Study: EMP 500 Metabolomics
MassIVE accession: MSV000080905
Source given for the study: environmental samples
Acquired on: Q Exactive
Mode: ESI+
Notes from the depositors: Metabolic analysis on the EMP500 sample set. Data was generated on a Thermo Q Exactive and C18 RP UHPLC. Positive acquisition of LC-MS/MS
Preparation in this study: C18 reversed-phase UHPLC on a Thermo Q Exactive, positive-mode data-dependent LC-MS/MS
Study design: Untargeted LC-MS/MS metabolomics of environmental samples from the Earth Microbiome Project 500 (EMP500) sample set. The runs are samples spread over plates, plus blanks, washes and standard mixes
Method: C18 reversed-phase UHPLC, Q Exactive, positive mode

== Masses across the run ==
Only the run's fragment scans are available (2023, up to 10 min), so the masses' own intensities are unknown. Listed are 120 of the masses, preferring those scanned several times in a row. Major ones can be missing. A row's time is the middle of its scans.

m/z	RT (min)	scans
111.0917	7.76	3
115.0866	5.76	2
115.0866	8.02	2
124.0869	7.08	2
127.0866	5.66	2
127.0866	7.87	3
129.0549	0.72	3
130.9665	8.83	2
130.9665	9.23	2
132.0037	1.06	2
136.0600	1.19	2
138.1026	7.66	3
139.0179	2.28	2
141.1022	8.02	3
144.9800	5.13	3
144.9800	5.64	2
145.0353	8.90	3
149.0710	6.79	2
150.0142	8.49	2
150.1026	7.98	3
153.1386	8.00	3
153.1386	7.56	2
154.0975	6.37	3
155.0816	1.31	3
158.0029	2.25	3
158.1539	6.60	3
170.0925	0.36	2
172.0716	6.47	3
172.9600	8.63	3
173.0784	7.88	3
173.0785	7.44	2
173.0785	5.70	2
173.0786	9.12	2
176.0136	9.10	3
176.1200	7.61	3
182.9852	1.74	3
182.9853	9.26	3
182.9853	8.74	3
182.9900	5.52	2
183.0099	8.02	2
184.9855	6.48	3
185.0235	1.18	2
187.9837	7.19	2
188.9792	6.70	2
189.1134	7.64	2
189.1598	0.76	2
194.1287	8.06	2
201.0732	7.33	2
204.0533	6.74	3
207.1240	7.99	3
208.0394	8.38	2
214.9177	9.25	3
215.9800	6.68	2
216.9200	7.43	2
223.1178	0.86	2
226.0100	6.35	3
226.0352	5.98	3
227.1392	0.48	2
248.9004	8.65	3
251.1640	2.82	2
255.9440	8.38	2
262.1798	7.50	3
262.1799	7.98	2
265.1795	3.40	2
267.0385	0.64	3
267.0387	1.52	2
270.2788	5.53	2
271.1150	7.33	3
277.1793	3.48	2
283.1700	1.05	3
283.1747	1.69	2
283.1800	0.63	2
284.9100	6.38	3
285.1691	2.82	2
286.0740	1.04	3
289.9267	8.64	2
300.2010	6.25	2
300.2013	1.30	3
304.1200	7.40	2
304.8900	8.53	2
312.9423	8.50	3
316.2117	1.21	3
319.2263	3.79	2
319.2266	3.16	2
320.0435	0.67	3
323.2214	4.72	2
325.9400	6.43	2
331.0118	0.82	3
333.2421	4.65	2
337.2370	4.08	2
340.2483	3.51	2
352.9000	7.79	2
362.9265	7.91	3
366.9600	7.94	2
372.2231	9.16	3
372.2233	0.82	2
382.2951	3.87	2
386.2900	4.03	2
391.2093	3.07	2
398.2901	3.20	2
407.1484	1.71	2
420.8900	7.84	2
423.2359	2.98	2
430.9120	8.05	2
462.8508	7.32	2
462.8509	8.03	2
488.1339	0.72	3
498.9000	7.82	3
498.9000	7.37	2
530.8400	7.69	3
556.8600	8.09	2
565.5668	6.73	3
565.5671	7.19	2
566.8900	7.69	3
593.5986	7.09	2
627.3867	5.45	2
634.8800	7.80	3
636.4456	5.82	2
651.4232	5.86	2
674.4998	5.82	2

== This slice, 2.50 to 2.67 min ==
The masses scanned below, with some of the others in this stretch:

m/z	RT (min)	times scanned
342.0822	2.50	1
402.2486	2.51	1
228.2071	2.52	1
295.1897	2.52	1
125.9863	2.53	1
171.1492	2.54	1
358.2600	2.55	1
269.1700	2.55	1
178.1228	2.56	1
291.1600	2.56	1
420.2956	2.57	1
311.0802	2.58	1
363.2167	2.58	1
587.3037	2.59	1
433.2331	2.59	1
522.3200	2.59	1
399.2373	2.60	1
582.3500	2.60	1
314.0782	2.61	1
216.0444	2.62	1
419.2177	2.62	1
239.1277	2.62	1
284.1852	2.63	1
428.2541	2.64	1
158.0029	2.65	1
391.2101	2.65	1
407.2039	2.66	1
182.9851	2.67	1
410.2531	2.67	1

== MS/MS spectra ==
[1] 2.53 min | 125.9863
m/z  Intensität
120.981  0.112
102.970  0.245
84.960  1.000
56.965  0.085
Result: Likely calcium adduct ion: CaC3H4NO2+.

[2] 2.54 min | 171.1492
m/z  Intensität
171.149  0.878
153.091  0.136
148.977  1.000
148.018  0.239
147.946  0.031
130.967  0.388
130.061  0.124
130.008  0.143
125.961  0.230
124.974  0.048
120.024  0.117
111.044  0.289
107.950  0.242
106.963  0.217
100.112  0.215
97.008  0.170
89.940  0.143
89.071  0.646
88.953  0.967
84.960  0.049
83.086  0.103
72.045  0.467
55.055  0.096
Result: The ion is C9H19N2O+. This scan alone may not settle the call. Some main peaks are unassigned, so the spectrum may be mixed.

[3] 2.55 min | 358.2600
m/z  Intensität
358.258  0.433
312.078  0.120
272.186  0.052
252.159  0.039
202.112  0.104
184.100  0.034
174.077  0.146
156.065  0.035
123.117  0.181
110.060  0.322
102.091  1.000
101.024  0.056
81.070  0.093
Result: Tentative composition C19H36NO5+.
Chance of each structure for C19H35NO5 [M+H]+: 12% CC(C)(CCCC(=O)O)CC(O)CC(C)(C)C(=O)ON1CCCCC1; 3% CCC(CC)(C(=O)OC)C(=O)OCCN1C(C)(C)CC(O)CC1(C)C; 85% other
Peak formulas, by exact mass: 81.070 C6H9+; 101.024 C4H5O3+; 102.091 C5H12NO+; 110.060 C6H8NO+; 123.117 C9H15+; 174.077 C7H12NO4+ (loss of C12H24O); 272.186 C14H26NO4+ (loss of C5H10O); 358.258 C19H36NO5+ precursor

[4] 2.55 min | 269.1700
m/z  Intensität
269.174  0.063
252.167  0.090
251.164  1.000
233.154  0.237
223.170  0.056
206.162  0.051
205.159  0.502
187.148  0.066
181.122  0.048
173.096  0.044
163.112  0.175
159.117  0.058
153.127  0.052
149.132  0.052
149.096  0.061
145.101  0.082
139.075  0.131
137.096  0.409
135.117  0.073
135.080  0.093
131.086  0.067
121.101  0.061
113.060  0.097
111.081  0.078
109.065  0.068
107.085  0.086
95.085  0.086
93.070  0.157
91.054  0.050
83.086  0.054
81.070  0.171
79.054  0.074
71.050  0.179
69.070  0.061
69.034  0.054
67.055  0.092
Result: By mass alone: 149.132 C11H17+, 135.117 C10H15+, 121.101 C9H13+, 107.085 C8H11+, 95.085 C7H11+, 93.070 C7H9+, 83.086 C6H11+, 81.070 C6H9+, 79.054 C6H7+, 71.050 C4H7O+, 69.070 C5H9+, 69.034 C4H5O+, 67.055 C5H7+.

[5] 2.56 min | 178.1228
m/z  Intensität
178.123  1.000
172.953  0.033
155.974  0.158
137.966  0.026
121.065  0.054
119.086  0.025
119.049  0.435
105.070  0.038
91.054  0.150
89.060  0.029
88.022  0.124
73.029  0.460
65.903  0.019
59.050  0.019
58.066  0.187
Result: The ion is C11H16NO+.
Chance of each structure for C11H16NO [M]+: 40% trimethyl(phenacyl)azanium, C[N+](C)(C)CC(=O)c1ccccc1; 14% (2-formylphenyl)methyl-trimethylazanium, C[N+](C)(C)Cc1ccccc1C=O; 10% (3-formylphenyl)methyl-trimethylazanium, C[N+](C)(C)Cc1cccc(C=O)c1; 3% (4-formylphenyl)methyl-trimethylazanium, C[N+](C)(C)Cc1ccc(C=O)cc1; 33% other
Peak formulas, by exact mass: 58.066 C3H8N+ (loss of C8H8O); 59.050 C3H7O+ (loss of C8H9N); 91.054 C7H7+ (loss of C4H9NO); 105.070 C8H9+ (loss of C3H7NO); 119.049 C8H7O+ (loss of C3H9N); 119.086 C9H11+ (loss of C2H5NO); 121.065 C8H9O+ (loss of C3H7N); 178.123 C11H16NO+ precursor

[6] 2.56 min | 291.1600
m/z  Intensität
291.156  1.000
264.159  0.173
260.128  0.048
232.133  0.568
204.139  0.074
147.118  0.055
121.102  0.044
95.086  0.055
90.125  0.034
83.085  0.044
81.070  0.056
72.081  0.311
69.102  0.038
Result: By mass alone: 147.118 C11H15+, 121.102 C9H13+, 95.086 C7H11+, 83.085 C6H11+, 81.070 C6H9+, 72.081 C4H10N+.

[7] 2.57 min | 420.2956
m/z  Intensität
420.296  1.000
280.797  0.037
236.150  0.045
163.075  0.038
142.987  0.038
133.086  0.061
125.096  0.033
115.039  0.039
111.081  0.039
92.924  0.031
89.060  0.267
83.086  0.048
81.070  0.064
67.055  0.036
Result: Ranked ion formulas (unconfirmed): C21H42NO7+ 0.64. Under C21H42NO7+: assigned ions: 236.150 C10H22NO5+, 163.075 C10H11O2+, 133.086 C6H13O3+, 125.096 C8H13O+, 115.039 C5H7O3+, 111.081 C7H11O+, 89.060 C4H9O2+, 83.086 C6H11+, 81.070 C6H9+, 67.055 C5H7+.

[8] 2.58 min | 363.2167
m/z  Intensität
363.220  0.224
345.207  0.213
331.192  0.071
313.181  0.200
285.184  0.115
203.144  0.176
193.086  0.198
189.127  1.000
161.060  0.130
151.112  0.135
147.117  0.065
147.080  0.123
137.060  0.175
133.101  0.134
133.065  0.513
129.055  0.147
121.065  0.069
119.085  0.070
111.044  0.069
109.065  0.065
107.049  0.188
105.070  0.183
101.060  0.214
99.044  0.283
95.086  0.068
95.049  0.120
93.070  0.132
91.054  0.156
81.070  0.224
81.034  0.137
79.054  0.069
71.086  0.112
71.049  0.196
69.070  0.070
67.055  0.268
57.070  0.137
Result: The ion is C21H31O5+.
Peak formulas, by exact mass: 57.070 C4H9+; 67.055 C5H7+; 69.070 C5H9+; 71.049 C4H7O+; 71.086 C5H11+; 79.054 C6H7+; 81.034 C5H5O+; 81.070 C6H9+; 91.054 C7H7+; 93.070 C7H9+; 95.049 C6H7O+; 95.086 C7H11+; 99.044 C5H7O2+; 101.060 C5H9O2+; 105.070 C8H9+; 107.049 C7H7O+; 109.065 C7H9O+; 111.044 C6H7O2+; 119.085 C9H11+; 121.065 C8H9O+; 129.055 C6H9O3+; 133.065 C9H9O+; 133.101 C10H13+; 137.060 C8H9O2+; 147.080 C10H11O+; 147.117 C11H15+; 151.112 C10H15O+; 161.060 C10H9O2+; 189.127 C13H17O+ (loss of C8H14O4); 193.086 C11H13O3+ (loss of C10H18O2); 203.144 C14H19O+ (loss of C7H12O4); 285.184 C19H25O2+ (loss of C2H6O3); 313.181 C20H25O3+; 331.192 C20H27O4+ (loss of CH4O); 345.207 C21H29O4+ (loss of H2O); 363.220 C21H31O5+ precursor

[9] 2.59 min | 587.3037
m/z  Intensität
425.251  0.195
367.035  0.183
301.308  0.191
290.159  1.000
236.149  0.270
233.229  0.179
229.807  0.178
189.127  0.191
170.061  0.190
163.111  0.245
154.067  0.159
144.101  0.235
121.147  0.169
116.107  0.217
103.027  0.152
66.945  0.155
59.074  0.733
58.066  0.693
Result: The ion is C27H48NaO12+. This ion alone may not settle the call.

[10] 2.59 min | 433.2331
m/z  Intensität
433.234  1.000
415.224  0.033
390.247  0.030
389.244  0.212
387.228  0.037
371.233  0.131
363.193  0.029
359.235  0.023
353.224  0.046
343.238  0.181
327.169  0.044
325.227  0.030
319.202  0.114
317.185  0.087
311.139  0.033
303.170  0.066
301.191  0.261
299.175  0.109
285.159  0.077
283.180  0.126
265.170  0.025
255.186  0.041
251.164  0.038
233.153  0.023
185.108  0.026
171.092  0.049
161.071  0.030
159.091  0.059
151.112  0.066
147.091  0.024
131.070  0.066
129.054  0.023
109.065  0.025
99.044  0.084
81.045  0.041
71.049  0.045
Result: Likely formula C23H32N2O6 ([M+H]+, ion C23H33N2O6+).
Peak formulas, by exact mass: 71.049 C4H7O+; 81.045 C4H5N2+; 99.044 C5H7O2+; 109.065 C7H9O+; 129.054 C6H9O3+; 131.070 C6H11O3+; 147.091 C9H11N2+; 151.112 C10H15O+; 159.091 C10H11N2+; 161.071 C9H9N2O+; 171.092 C11H11N2+; 185.108 C12H13N2+; 233.153 C15H21O2+; 251.164 C15H23O3+ (loss of C8H10N2O3); 255.186 C17H23N2+ (loss of C6H10O6); 265.170 C18H21N2+ (loss of C5H12O6); 283.180 C18H23N2O+ (loss of C5H10O5); 285.159 C17H21N2O2+ (loss of C6H12O4); 299.175 C18H23N2O2+ (loss of C5H10O4); 301.191 C18H25N2O2+ (loss of C5H8O4); 303.170 C17H23N2O3+ (loss of C6H10O3); 317.185 C18H25N2O3+ (loss of C5H8O3); 319.202 C18H27N2O3+ (loss of C5H6O3); 325.227 C21H29N2O+ (loss of C2H4O5); 327.169 C19H23N2O3+ (loss of C4H10O3); 343.238 C21H31N2O2+ (loss of C2H2O4); 353.224 C22H29N2O2+ (loss of CH4O4); 359.235 C21H31N2O3+ (loss of C2H2O3); 363.193 C19H27N2O5+ (loss of C4H6O); 371.233 C22H31N2O3+ (loss of CH2O3); 387.228 C22H31N2O4+ (loss of CH2O2); 389.244 C22H33N2O4+ (loss of CO2); 415.224 C23H31N2O5+ (loss of H2O); 433.234 C23H33N2O6+ precursor

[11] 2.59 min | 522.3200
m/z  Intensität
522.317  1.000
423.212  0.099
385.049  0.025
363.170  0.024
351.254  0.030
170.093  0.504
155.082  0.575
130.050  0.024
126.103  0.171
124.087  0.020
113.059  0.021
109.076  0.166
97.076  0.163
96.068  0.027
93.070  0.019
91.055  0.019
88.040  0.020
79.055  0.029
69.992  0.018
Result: By mass alone: 109.076 C6H9N2+, 97.076 C5H9N2+.

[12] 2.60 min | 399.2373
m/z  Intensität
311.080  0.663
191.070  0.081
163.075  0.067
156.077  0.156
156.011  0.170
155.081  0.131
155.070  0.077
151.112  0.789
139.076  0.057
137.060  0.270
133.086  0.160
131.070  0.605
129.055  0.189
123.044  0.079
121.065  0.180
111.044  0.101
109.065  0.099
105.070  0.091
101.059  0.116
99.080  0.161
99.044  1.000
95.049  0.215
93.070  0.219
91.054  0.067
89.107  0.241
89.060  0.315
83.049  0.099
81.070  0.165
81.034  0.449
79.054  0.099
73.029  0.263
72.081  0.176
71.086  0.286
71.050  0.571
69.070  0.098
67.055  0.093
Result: Likely formula C21H34O7 ([M+H]+, ion C21H35O7+). This scan alone may not settle the call.
Peak formulas, by exact mass: 67.055 C5H7+; 69.070 C5H9+; 71.050 C4H7O+; 71.086 C5H11+; 73.029 C3H5O2+; 79.054 C6H7+; 81.034 C5H5O+; 81.070 C6H9+; 83.049 C5H7O+; 89.060 C4H9O2+; 91.054 C7H7+; 93.070 C7H9+; 95.049 C6H7O+; 99.044 C5H7O2+; 99.080 C6H11O+; 101.059 C5H9O2+; 105.070 C8H9+; 109.065 C7H9O+; 111.044 C6H7O2+; 121.065 C8H9O+; 123.044 C7H7O2+; 129.055 C6H9O3+; 131.070 C6H11O3+; 133.086 C6H13O3+; 137.060 C8H9O2+; 139.076 C8H11O2+; 151.112 C10H15O+; 155.070 C8H11O3+; 163.075 C10H11O2+; 191.070 C11H11O3+

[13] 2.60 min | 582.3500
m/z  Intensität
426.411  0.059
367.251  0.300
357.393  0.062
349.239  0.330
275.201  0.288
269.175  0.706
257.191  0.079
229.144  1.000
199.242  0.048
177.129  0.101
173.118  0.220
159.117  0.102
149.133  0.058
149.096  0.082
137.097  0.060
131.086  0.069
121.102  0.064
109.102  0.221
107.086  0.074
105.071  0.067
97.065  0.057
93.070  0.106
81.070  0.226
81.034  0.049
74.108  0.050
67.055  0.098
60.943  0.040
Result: Likely formula C27H48O12 ([M+NH4]+, ion C27H52NO12+).
Peak formulas, by exact mass: 67.055 C5H7+; 81.034 C5H5O+; 81.070 C6H9+; 93.070 C7H9+; 97.065 C6H9O+; 105.071 C8H9+; 107.086 C8H11+; 109.102 C8H13+; 121.102 C9H13+; 131.086 C10H11+; 137.097 C9H13O+; 149.096 C10H13O+; 149.133 C11H17+; 159.117 C12H15+; 173.118 C9H17O3+; 177.129 C12H17O+; 199.242 C14H31+; 229.144 C12H21O4+; 257.191 C18H25O+; 269.175 C15H25O4+; 275.201 C18H27O2+

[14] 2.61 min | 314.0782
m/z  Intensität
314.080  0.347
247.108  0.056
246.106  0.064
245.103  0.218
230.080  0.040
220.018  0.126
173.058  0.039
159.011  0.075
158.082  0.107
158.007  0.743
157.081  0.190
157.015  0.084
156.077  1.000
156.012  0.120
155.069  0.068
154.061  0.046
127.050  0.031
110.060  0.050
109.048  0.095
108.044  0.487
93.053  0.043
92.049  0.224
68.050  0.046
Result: By mass alone: 158.082 C7H12NO3+, 92.049 C6H6N+.

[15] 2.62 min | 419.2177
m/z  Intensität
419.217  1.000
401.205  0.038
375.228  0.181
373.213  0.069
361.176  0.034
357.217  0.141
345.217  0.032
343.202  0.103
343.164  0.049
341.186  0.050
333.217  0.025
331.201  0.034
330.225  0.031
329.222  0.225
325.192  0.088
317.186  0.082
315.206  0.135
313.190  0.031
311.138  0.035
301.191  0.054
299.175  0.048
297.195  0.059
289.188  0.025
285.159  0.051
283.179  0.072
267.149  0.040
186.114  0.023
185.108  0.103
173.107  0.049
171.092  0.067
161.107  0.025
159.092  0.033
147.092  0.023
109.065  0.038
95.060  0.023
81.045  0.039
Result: Likely formula C22H30N2O6 ([M+H]+, ion C22H31N2O6+).
Peak formulas, by exact mass: 81.045 C4H5N2+; 95.060 C5H7N2+; 109.065 C7H9O+; 147.092 C9H11N2+; 159.092 C10H11N2+; 161.107 C10H13N2+; 171.092 C11H11N2+; 173.107 C11H13N2+; 185.108 C12H13N2+; 186.114 C12H14N2+•; 267.149 C17H19N2O+ (loss of C5H12O5); 283.179 C18H23N2O+ (loss of C4H8O5); 285.159 C17H21N2O2+ (loss of C5H10O4); 297.195 C19H25N2O+ (loss of C3H6O5); 299.175 C18H23N2O2+ (loss of C4H8O4); 301.191 C18H25N2O2+ (loss of C4H6O4); 311.138 C15H21NO6+•; 313.190 C19H25N2O2+ (loss of C3H6O4); 315.206 C19H27N2O2+ (loss of C3H4O4); 317.186 C18H25N2O3+ (loss of C4H6O3); 325.192 C20H25N2O2+ (loss of C2H6O4); 329.222 C20H29N2O2+ (loss of C2H2O4); 331.201 C19H27N2O3+ (loss of C3H4O3); 333.217 C19H29N2O3+ (loss of C3H2O3); 341.186 C20H25N2O3+ (loss of C2H6O3); 343.164 C19H23N2O4+ (loss of C3H8O2); 343.202 C20H27N2O3+ (loss of C2H4O3); 345.217 C20H29N2O3+ (loss of C2H2O3); 357.217 C21H29N2O3+ (loss of CH2O3); 361.176 C19H25N2O5+ (loss of C3H6O); 373.213 C21H29N2O4+ (loss of CH2O2); 375.228 C21H31N2O4+ (loss of CO2); 401.205 C22H29N2O5+ (loss of H2O); 419.217 C22H31N2O6+ precursor

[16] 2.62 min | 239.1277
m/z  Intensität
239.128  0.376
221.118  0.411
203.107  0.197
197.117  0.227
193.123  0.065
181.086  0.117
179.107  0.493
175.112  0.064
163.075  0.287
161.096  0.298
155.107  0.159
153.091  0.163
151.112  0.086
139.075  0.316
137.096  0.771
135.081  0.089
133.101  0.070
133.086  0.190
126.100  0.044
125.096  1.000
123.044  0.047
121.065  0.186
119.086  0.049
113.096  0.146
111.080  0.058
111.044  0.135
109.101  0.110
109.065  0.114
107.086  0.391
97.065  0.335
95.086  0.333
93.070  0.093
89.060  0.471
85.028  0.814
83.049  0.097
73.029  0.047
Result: The ion is C13H19O4+.
Peak formulas, by exact mass: 73.029 C3H5O2+ (loss of C10H14O2); 83.049 C5H7O+ (loss of C8H12O3); 85.028 C4H5O2+ (loss of C9H14O2); 89.060 C4H9O2+ (loss of C9H10O2); 93.070 C7H9+ (loss of C6H10O4); 95.086 C7H11+ (loss of C6H8O4); 97.065 C6H9O+ (loss of C7H10O3); 107.086 C8H11+ (loss of C5H8O4); 109.065 C7H9O+ (loss of C6H10O3); 109.101 C8H13+ (loss of C5H6O4); 111.044 C6H7O2+ (loss of C7H12O2); 111.080 C7H11O+ (loss of C6H8O3); 113.096 C7H13O+ (loss of C6H6O3); 119.086 C9H11+ (loss of C4H8O4); 121.065 C8H9O+ (loss of C5H10O3); 123.044 C7H7O2+ (loss of C6H12O2); 125.096 C8H13O+ (loss of C5H6O3); 133.086 C6H13O3+ (loss of C7H6O); 133.101 C10H13+ (loss of C3H6O4); 135.081 C9H11O+ (loss of C4H8O3); 137.096 C9H13O+ (loss of C4H6O3); 139.075 C8H11O2+ (loss of C5H8O2); 151.112 C10H15O+ (loss of C3H4O3); 153.091 C9H13O2+ (loss of C4H6O2); 155.107 C9H15O2+ (loss of C4H4O2); 161.096 C11H13O+ (loss of C2H6O3); 163.075 C10H11O2+ (loss of C3H8O2); 175.112 C12H15O+ (loss of CH2O2 + H2O); 179.107 C11H15O2+ (loss of C2H4O2); 181.086 C10H13O3+ (loss of C3H6O); 193.123 C12H17O2+ (loss of CH2O2); 197.117 C11H17O3+ (loss of C2H2O); 203.107 C13H15O2+ (loss of 2 H2O); 221.118 C13H17O3+ (loss of H2O); 239.128 C13H19O4+ precursor

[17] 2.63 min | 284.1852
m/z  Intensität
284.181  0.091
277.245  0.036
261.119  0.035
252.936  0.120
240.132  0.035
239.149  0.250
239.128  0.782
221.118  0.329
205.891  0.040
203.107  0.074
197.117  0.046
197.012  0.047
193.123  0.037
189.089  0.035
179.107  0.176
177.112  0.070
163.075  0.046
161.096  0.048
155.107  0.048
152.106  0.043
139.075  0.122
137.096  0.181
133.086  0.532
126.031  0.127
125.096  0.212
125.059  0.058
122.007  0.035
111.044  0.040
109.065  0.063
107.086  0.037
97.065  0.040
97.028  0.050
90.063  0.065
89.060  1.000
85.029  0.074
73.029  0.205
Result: Tentative composition C15H26NO4+.
Peak formulas, by exact mass: 73.029 C3H5O2+; 85.029 C4H5O2+ (loss of C11H21NO2); 97.028 C5H5O2+ (loss of C10H21NO2); 109.065 C7H9O+ (loss of C8H17NO3); 125.059 C7H9O2+ (loss of C8H17NO2); 125.096 C8H13O+ (loss of C7H13NO3); 126.031 C6H6O3+•; 137.096 C9H13O+ (loss of C6H13NO3); 139.075 C8H11O2+ (loss of C7H15NO2); 152.106 C9H14NO+ (loss of C6H12O3); 155.107 C9H15O2+ (loss of C6H11NO2); 179.107 C11H15O2+ (loss of C4H11NO2); 197.117 C11H17O3+ (loss of C4H9NO); 203.107 C13H15O2+; 221.118 C13H17O3+; 239.128 C13H19O4+ (loss of C2H7N)

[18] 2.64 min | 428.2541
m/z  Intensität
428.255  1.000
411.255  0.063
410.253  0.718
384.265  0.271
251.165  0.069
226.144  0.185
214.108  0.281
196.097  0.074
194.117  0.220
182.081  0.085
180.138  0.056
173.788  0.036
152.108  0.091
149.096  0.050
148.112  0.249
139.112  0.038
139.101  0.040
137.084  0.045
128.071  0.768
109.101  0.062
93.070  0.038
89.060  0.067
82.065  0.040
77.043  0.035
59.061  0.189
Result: Neutral losses: CO2 to 384.265. By mass alone: 152.108 C9H14NO+, 148.112 C10H14N+, 109.101 C8H13+, 89.060 C4H9O2+, 82.065 C5H8N+, 59.061 C2H7N2+.

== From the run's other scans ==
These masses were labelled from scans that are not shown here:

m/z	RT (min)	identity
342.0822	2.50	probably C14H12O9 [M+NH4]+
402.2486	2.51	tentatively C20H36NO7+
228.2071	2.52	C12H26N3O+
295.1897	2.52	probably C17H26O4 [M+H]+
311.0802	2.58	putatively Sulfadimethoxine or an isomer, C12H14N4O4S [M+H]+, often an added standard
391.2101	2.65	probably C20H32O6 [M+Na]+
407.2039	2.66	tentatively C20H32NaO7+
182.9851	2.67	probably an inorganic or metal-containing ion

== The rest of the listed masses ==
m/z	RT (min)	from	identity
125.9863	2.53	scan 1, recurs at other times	probably a calcium adduct ion (perhaps background, or a peak's tail)
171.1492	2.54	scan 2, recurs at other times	probably C9H19N2O+ (the spectrum may be mixed) (perhaps background, or a peak's tail)
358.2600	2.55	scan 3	tentatively C19H36NO5+
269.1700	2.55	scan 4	no label
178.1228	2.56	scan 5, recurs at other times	C11H16NO+ (perhaps background, or a peak's tail)
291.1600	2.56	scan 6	no label
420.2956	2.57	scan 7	no label
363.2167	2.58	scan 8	C21H31O5+
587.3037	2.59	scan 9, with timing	probably [M+Na]+ of the molecule that gives 582.3500 (C27H48O12)
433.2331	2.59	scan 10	probably C23H32N2O6 [M+H]+
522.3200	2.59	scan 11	no label
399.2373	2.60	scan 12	probably C21H34O7 [M+H]+
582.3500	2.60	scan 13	probably C27H48O12 [M+NH4]+
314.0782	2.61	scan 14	no label
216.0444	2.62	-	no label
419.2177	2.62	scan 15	probably C22H30N2O6 [M+H]+
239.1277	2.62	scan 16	C13H19O4+
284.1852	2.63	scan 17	tentatively C15H26NO4+
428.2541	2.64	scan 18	no label
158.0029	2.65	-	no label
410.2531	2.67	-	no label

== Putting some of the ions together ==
- At 2.60 min, 2 masses probably come from one molecule, C27H48O12: 582.3500 [M+NH4]+ and 587.3037 [M+Na]+.